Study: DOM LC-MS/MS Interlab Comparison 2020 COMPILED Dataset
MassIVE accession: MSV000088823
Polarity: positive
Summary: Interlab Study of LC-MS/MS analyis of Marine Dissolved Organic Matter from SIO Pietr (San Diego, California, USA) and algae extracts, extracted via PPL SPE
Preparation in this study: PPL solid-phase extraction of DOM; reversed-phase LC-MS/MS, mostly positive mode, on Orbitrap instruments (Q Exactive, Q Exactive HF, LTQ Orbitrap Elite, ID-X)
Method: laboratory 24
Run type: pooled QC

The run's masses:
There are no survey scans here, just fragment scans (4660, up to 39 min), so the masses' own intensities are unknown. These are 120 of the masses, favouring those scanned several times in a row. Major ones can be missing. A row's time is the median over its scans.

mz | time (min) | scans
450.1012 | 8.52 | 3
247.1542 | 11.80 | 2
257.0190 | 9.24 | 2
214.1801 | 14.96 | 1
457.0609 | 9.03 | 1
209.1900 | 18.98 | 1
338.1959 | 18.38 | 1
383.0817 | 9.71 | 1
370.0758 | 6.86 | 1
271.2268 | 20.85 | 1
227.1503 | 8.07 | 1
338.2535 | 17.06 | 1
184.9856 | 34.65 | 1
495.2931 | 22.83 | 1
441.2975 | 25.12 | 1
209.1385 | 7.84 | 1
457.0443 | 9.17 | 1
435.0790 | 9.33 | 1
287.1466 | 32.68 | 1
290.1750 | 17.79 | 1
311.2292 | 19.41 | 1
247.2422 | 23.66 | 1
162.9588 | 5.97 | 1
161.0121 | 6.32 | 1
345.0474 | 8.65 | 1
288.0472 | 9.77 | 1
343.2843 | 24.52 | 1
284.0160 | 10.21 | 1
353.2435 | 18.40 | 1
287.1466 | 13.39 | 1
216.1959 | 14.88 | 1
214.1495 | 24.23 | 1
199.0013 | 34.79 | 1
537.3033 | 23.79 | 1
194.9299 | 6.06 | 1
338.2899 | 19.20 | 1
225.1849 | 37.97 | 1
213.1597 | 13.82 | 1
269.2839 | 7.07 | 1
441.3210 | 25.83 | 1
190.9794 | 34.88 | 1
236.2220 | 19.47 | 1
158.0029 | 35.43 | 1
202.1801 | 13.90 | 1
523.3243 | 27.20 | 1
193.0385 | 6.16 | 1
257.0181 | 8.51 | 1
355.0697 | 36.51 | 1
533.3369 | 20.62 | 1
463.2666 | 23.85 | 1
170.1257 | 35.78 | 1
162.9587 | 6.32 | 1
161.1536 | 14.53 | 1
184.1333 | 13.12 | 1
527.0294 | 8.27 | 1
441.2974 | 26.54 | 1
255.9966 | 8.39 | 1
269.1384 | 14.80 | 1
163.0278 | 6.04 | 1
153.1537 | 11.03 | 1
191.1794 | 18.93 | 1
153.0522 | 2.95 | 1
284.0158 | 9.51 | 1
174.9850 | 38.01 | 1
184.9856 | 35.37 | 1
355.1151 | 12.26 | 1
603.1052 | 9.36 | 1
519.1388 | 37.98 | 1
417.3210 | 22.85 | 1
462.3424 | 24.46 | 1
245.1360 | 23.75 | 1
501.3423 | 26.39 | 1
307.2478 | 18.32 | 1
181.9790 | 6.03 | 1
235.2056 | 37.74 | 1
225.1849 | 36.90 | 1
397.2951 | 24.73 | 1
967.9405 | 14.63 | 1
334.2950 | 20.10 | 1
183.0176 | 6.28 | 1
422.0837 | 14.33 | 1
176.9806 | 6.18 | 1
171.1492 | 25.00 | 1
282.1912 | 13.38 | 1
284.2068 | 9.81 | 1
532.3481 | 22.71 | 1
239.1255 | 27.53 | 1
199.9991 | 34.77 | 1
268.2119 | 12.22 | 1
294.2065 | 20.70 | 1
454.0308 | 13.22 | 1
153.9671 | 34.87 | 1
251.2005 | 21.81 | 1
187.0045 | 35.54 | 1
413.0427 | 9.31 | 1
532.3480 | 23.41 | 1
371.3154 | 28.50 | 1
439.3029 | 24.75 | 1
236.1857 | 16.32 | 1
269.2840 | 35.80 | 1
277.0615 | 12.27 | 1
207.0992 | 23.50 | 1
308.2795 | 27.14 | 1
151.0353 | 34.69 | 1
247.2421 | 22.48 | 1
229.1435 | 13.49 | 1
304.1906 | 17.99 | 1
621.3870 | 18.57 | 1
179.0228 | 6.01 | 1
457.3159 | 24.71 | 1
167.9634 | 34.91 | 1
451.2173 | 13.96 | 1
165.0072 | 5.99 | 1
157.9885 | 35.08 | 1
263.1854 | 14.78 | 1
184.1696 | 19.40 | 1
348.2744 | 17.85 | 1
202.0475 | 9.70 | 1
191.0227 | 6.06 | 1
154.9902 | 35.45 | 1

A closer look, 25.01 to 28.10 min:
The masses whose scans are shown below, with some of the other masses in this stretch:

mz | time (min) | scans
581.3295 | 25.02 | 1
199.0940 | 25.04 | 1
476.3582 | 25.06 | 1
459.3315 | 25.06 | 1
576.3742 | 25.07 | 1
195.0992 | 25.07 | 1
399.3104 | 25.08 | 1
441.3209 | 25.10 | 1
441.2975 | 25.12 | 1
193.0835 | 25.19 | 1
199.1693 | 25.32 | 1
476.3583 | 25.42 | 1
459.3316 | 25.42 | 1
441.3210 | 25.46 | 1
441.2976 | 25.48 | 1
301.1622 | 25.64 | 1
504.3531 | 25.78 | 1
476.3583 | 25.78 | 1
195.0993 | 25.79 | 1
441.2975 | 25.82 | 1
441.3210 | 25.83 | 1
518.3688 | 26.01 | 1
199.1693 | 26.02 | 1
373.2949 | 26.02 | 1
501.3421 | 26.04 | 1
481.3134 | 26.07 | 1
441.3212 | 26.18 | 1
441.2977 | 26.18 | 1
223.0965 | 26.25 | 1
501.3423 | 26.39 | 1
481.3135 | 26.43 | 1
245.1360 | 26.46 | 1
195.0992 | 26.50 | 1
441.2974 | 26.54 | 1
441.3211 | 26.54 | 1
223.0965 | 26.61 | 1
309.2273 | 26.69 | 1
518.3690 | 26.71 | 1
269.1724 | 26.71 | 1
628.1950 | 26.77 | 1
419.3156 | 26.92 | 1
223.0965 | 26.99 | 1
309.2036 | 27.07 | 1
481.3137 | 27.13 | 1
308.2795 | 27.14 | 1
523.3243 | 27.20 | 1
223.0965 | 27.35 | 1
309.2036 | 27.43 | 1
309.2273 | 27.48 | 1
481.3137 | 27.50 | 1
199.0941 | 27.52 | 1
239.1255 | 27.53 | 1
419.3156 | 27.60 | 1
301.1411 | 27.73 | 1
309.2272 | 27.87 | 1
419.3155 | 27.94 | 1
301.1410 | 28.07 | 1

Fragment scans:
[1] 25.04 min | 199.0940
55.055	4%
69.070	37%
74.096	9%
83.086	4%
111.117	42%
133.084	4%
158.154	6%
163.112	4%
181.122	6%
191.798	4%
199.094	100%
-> Tentative composition C8H16NaO4+.
Peak assignments:
  m/z 55.055 C4H7+
  m/z 69.070 C5H9+
  m/z 83.086 C6H11+
  m/z 199.094 C8H16NaO4+ (precursor)

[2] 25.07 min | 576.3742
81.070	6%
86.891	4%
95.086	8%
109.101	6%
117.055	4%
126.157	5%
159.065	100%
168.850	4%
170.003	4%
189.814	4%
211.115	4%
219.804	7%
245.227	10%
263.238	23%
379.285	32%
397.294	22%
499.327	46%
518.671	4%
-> Tentatively 2,3-diacetyloxypropyl 9,10-diacetyloxyoctadecanoate, CCCCCCCCC(OC(C)=O)C(CCCCCCCC(=O)OCC(COC(C)=O)OC(C)=O)OC(C)=O or a related isomer (C29H50O10, [M+NH4]+).
Chance of each structure for C29H50O10 [M+NH4]+:
  2,3-diacetyloxypropyl 9,10-diacetyloxyoctadecanoate, CCCCCCCCC(OC(C)=O)C(CCCCCCCC(=O)OCC(COC(C)=O)OC(C)=O)OC(C)=O 0.30
  1,3-diacetyloxypropan-2-yl 9,10-diacetyloxyoctadecanoate, CCCCCCCCC(OC(C)=O)C(CCCCCCCC(=O)OC(COC(C)=O)COC(C)=O)OC(C)=O 0.06
  other 0.64
Peak assignments:
  m/z 81.070 C6H9+
  m/z 95.086 C7H11+
  m/z 109.101 C8H13+
  m/z 117.055 C5H9O3+
  m/z 159.065 C7H11O4+
  m/z 245.227 C18H29+
  m/z 263.238 C18H31O+
  m/z 379.285 C23H39O4+
  m/z 397.294 C23H41O5+
  m/z 499.327 C27H47O8+ (C2H7NO2 lost)

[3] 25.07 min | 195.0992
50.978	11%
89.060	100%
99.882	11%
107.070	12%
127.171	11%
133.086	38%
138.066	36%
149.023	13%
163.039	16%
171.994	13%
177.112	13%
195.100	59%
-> Fragments with one fitting formula: 138.066 C6H8N3O+, 133.086 C6H13O3+, 107.070 C4H11O3+, 89.060 C4H9O2+. Often a marker: 133.086 (polyethylene glycol unit), 89.060 (polyethylene glycol unit); isomers are possible.

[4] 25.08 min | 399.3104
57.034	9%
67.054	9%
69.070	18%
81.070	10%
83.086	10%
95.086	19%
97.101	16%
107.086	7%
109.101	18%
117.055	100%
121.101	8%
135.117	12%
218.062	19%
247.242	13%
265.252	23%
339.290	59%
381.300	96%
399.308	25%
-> Tentative composition C23H43O5+.
Peak assignments:
  m/z 57.034 C3H5O+
  m/z 67.054 C5H7+
  m/z 69.070 C5H9+
  m/z 81.070 C6H9+
  m/z 83.086 C6H11+
  m/z 95.086 C7H11+
  m/z 97.101 C7H13+
  m/z 107.086 C8H11+
  m/z 109.101 C8H13+
  m/z 117.055 C5H9O3+
  m/z 121.101 C9H13+
  m/z 135.117 C10H15+
  m/z 247.242 C18H31+
  m/z 265.252 C18H33O+
  m/z 339.290 C21H39O3+ (C2H4O2 lost)
  m/z 381.300 C23H41O4+ (H2O lost)
  m/z 399.308 C23H43O5+ (precursor)

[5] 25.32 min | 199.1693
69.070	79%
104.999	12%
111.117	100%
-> C12H23O2+; most likely C12H22O2 as [M+H]+. No structure assigned.
Chance of each structure for C12H22O2 [M+H]+:
  1-Octen-3-yl butyrate, C=CC(CCCCC)OC(=O)CCC 0.30
  other 0.70
Peak assignments:
  m/z 69.070 C5H9+
  m/z 111.117 C8H15+ (C4H8O2 lost)

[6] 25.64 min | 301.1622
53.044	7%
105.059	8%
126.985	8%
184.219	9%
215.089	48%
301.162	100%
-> Ranked ion formulas (unconfirmed): C19H25OS+ 0.10.

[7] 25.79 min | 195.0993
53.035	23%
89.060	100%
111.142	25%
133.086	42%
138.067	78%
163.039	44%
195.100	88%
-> Fragments with one fitting formula: 138.067 C6H8N3O+, 133.086 C6H13O3+, 89.060 C4H9O2+. Often a marker: 133.086 (polyethylene glycol unit), 89.060 (polyethylene glycol unit); isomers are possible.

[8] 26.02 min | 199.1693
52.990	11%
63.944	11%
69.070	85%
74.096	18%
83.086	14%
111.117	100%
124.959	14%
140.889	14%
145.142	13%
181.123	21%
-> Fragments with one fitting formula: 111.117 C8H15+, 83.086 C6H11+, 69.070 C5H9+.

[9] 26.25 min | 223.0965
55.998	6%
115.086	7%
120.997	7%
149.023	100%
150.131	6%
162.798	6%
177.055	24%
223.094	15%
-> Tentatively Diethyl phthalate, CCOC(=O)c1ccccc1C(=O)OCC (C12H14O4, [M+H]+).
Chance of each structure for C12H14O4 [M+H]+:
  Diethyl phthalate, CCOC(=O)c1ccccc1C(=O)OCC 0.61
  other 0.39
Peak assignments:
  m/z 149.023 C8H5O3+ (C4H10O lost)
  m/z 177.055 C10H9O3+ (C2H6O lost)
  m/z 223.094 C12H15O4+ (precursor)

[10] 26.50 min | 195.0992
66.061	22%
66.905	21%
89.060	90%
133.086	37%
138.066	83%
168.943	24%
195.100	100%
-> Fragments with one fitting formula: 138.066 C6H8N3O+, 133.086 C6H13O3+, 89.060 C4H9O2+. Often a marker: 133.086 (polyethylene glycol unit), 89.060 (polyethylene glycol unit); isomers are possible.

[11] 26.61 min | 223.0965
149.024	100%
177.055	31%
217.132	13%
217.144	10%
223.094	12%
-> C12H15O4+; most likely C12H14O4 as [M+H]+. No structure assigned.
Chance of each structure for C12H14O4 [M+H]+:
  Diethyl phthalate, CCOC(=O)c1ccccc1C(=O)OCC 0.48
  other 0.52
Peak assignments:
  m/z 149.024 C8H5O3+ (C4H10O lost)
  m/z 177.055 C10H9O3+ (C2H6O lost)
  m/z 223.094 C12H15O4+ (precursor)

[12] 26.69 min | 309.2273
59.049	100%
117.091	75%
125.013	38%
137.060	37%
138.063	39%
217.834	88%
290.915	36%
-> Likely PPG (5), CC(O)COC(C)COC(C)COC(C)COC(C)CO (C15H32O6, [M+H]+).
Chance of each structure for C15H32O6 [M+H]+:
  PPG (5), CC(O)COC(C)COC(C)COC(C)COC(C)CO 0.72
  other 0.28
Peak assignments:
  m/z 59.049 C3H7O+
  m/z 117.091 C6H13O2+
  m/z 137.060 C8H9O2+

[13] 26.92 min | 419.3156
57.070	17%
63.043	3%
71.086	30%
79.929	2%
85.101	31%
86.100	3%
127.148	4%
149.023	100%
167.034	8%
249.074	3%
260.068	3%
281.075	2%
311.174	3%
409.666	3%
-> The ion is best explained as C26H43O4+.
Peak assignments:
  m/z 57.070 C4H9+
  m/z 71.086 C5H11+
  m/z 85.101 C6H13+
  m/z 149.023 C8H5O3+
  m/z 167.034 C8H7O4+

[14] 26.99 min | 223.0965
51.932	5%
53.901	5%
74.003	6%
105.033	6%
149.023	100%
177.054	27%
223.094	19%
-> Tentatively Diethyl phthalate, CCOC(=O)c1ccccc1C(=O)OCC (C12H14O4, [M+H]+).
Chance of each structure for C12H14O4 [M+H]+:
  Diethyl phthalate, CCOC(=O)c1ccccc1C(=O)OCC 0.61
  Monobutyl phthalate, CCCCOC(=O)c1ccccc1C(=O)O 0.03
  other 0.36
Peak assignments:
  m/z 105.033 C7H5O+
  m/z 149.023 C8H5O3+ (C4H10O lost)
  m/z 177.054 C10H9O3+ (C2H6O lost)
  m/z 223.094 C12H15O4+ (precursor)

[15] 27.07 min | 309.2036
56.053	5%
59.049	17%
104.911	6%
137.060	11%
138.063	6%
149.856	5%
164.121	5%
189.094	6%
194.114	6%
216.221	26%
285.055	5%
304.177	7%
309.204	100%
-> Fragments with one fitting formula: 59.049 C3H7O+.

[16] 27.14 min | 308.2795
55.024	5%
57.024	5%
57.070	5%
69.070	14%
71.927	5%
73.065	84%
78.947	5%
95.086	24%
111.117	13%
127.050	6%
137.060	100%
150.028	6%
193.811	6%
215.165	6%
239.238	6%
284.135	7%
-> Fragments with one fitting formula: 95.086 C7H11+, 73.065 C4H9O+, 69.070 C5H9+, 57.070 C4H9+.

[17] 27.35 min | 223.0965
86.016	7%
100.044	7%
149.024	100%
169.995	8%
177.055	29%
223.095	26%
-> Tentatively Diethyl phthalate, CCOC(=O)c1ccccc1C(=O)OCC or a related isomer (C12H14O4, [M+H]+).
Chance of each structure for C12H14O4 [M+H]+:
  Diethyl phthalate, CCOC(=O)c1ccccc1C(=O)OCC 0.48
  other 0.52
Peak assignments:
  m/z 149.024 C8H5O3+ (C4H10O lost)
  m/z 177.055 C10H9O3+ (C2H6O lost)
  m/z 223.095 C12H15O4+ (precursor)

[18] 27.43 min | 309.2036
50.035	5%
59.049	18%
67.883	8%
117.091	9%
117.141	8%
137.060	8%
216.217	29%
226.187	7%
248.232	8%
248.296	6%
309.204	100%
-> The ion is C16H30NaO4+. Another ion of the same compound would help confirm this.

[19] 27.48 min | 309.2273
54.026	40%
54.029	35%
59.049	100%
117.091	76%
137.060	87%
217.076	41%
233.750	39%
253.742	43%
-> Tentatively PPG (5), CC(O)COC(C)COC(C)COC(C)COC(C)CO (C15H32O6, [M+H]+).
Chance of each structure for C15H32O6 [M+H]+:
  PPG (5), CC(O)COC(C)COC(C)COC(C)COC(C)CO 0.69
  other 0.31
Peak assignments:
  m/z 59.049 C3H7O+
  m/z 117.091 C6H13O2+
  m/z 137.060 C8H9O2+

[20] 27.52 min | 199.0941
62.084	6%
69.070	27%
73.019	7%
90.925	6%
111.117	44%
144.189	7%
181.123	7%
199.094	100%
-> Fragments with one fitting formula: 69.070 C5H9+.

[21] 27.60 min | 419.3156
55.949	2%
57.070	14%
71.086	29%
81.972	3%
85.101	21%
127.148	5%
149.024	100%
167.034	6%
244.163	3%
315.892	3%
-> Level 4: C26H43O4+.
Peak assignments:
  m/z 57.070 C4H9+
  m/z 71.086 C5H11+
  m/z 85.101 C6H13+
  m/z 127.148 C9H19+
  m/z 149.024 C8H5O3+
  m/z 167.034 C8H7O4+

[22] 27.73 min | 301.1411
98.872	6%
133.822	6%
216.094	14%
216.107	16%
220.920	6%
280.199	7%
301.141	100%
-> The ion is C16H22NaO4+. Another ion of the same compound would help confirm this.

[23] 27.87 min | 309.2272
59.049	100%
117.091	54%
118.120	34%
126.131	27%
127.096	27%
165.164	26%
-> Likely PPG (5), CC(O)COC(C)COC(C)COC(C)COC(C)CO (C15H32O6, [M+H]+).
Chance of each structure for C15H32O6 [M+H]+:
  PPG (5), CC(O)COC(C)COC(C)COC(C)COC(C)CO 0.82
  CC(O)COC(C)COCC(C)OCC(C)OCC(C)O 0.05
  other 0.13
Peak assignments:
  m/z 59.049 C3H7O+
  m/z 117.091 C6H13O2+
  m/z 165.164 C12H21+

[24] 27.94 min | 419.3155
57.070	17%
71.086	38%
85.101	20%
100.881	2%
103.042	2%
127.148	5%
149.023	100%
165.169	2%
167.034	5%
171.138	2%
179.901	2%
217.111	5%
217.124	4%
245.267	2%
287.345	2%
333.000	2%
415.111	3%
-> Ranked ion formulas (unconfirmed): C26H43O4+ 0.81. Top candidate: [M+H]+ of C26H42O4. If C26H43O4+: fragment formulas: 167.034 C8H7O4+, 149.023 C8H5O3+, 127.148 C9H19+, 85.101 C6H13+, 71.086 C5H11+, 57.070 C4H9+. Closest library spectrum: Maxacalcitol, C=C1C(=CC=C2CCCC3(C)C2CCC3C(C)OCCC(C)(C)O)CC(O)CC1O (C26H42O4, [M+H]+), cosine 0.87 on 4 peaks; too weak to name it. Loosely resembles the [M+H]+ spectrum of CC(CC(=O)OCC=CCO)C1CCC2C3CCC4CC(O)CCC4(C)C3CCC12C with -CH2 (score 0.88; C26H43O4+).

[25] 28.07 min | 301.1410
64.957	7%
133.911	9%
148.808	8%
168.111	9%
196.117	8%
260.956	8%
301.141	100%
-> The ion is C16H22NaO4+. Another ion of the same compound would help confirm this.

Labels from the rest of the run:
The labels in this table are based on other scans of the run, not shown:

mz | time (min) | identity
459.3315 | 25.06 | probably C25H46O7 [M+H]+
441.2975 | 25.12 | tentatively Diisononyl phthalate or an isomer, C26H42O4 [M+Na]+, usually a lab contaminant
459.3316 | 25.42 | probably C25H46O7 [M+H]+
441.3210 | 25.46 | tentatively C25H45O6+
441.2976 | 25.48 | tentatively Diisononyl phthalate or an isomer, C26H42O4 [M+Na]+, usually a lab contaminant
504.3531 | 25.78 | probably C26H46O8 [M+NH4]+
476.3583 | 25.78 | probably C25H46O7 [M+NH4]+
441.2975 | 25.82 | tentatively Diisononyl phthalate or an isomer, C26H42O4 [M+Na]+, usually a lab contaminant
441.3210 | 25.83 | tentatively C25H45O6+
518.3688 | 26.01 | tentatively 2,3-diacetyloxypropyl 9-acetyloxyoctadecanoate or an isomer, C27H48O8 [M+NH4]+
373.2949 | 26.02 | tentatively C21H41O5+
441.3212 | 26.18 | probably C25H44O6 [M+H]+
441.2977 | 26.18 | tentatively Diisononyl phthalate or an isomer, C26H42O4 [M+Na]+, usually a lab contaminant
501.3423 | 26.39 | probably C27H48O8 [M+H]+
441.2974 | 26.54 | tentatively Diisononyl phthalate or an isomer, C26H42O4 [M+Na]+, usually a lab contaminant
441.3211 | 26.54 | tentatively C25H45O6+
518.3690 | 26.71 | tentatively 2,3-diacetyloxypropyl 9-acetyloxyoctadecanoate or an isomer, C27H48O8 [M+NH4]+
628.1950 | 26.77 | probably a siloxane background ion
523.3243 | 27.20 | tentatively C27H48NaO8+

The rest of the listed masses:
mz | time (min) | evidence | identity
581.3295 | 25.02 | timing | probably [M+Na]+ of the molecule that gives 576.3742 (C29H50O10)
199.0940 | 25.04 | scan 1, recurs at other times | tentatively C8H16NaO4+ (perhaps background, or a peak's tail)
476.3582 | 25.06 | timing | probably [M+NH4]+ of the molecule that gives 459.3315 (C25H46O7)
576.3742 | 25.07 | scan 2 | tentatively 2,3-diacetyloxypropyl 9,10-diacetyloxyoctadecanoate or an isomer, C29H50O10 [M+NH4]+
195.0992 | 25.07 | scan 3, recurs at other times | unknown (perhaps background, or a peak's tail)
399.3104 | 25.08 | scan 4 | tentatively C23H43O5+
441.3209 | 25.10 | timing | probably [M+H-H2O]+ of the molecule that gives 459.3315 (C25H46O7)
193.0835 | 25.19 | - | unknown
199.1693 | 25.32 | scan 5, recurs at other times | probably C12H22O2 [M+H]+ (perhaps background, or a peak's tail)
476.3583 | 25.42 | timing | probably [M+NH4]+ of the molecule that gives 459.3316 (C25H46O7)
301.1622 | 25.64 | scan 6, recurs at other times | unknown (perhaps background, or a peak's tail)
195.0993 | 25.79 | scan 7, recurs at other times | unknown (perhaps background, or a peak's tail)
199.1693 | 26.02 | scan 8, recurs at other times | unknown (perhaps background, or a peak's tail)
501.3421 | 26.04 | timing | probably [M+H]+ of the molecule that gives 518.3688 (C27H48O8)
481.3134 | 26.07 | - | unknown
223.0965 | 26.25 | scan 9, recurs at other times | tentatively Diethyl phthalate, C12H14O4 [M+H]+, usually a lab contaminant (perhaps background, or a peak's tail)
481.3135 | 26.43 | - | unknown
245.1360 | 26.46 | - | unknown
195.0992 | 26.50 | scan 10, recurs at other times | unknown (perhaps background, or a peak's tail)
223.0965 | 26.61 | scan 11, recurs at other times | probably C12H14O4 [M+H]+ (perhaps background, or a peak's tail)
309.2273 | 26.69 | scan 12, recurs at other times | likely PPG (5), C15H32O6 [M+H]+, usually a lab contaminant (perhaps background, or a peak's tail)
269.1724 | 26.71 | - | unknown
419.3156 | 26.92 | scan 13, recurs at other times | C26H43O4+ (perhaps background, or a peak's tail)
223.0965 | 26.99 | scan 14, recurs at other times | tentatively Diethyl phthalate, C12H14O4 [M+H]+, usually a lab contaminant (perhaps background, or a peak's tail)
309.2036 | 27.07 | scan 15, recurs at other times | unknown (perhaps background, or a peak's tail)
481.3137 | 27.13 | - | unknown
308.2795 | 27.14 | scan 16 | unknown
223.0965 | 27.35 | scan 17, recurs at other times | tentatively Diethyl phthalate or an isomer, C12H14O4 [M+H]+, usually a lab contaminant (perhaps background, or a peak's tail)
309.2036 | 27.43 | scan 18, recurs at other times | probably C16H30NaO4+ (perhaps background, or a peak's tail)
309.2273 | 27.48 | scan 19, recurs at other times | tentatively PPG (5), C15H32O6 [M+H]+, usually a lab contaminant (perhaps background, or a peak's tail)
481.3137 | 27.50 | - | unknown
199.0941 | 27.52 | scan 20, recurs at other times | unknown (perhaps background, or a peak's tail)
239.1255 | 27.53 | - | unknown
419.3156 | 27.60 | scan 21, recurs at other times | C26H43O4+ (perhaps background, or a peak's tail)
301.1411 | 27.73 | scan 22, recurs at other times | probably C16H22NaO4+ (perhaps background, or a peak's tail)
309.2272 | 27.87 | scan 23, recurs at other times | likely PPG (5), C15H32O6 [M+H]+, usually a lab contaminant (perhaps background, or a peak's tail)
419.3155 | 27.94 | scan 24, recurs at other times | unknown (perhaps background, or a peak's tail)
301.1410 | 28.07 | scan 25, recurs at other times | probably C16H22NaO4+ (perhaps background, or a peak's tail)

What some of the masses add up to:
- At 25.06 min, 3 masses probably come from one molecule, C25H46O7: 459.3315 [M+H]+, 476.3582 [M+NH4]+ and 441.3209 [M+H-H2O]+.
- At 25.07 min, 2 masses probably come from one molecule, tentatively 2,3-diacetyloxypropyl 9,10-diacetyloxyoctadecanoate or an isomer (C29H50O10): 576.3742 [M+NH4]+ and 581.3295 [M+Na]+.
- At 25.42 min, 2 masses probably come from one molecule, C25H46O7: 459.3316 [M+H]+ and 476.3583 [M+NH4]+.
- At 26.01 min, 2 masses probably come from one molecule, tentatively 2,3-diacetyloxypropyl 9-acetyloxyoctadecanoate or an isomer (C27H48O8): 518.3688 [M+NH4]+ and 501.3421 [M+H]+.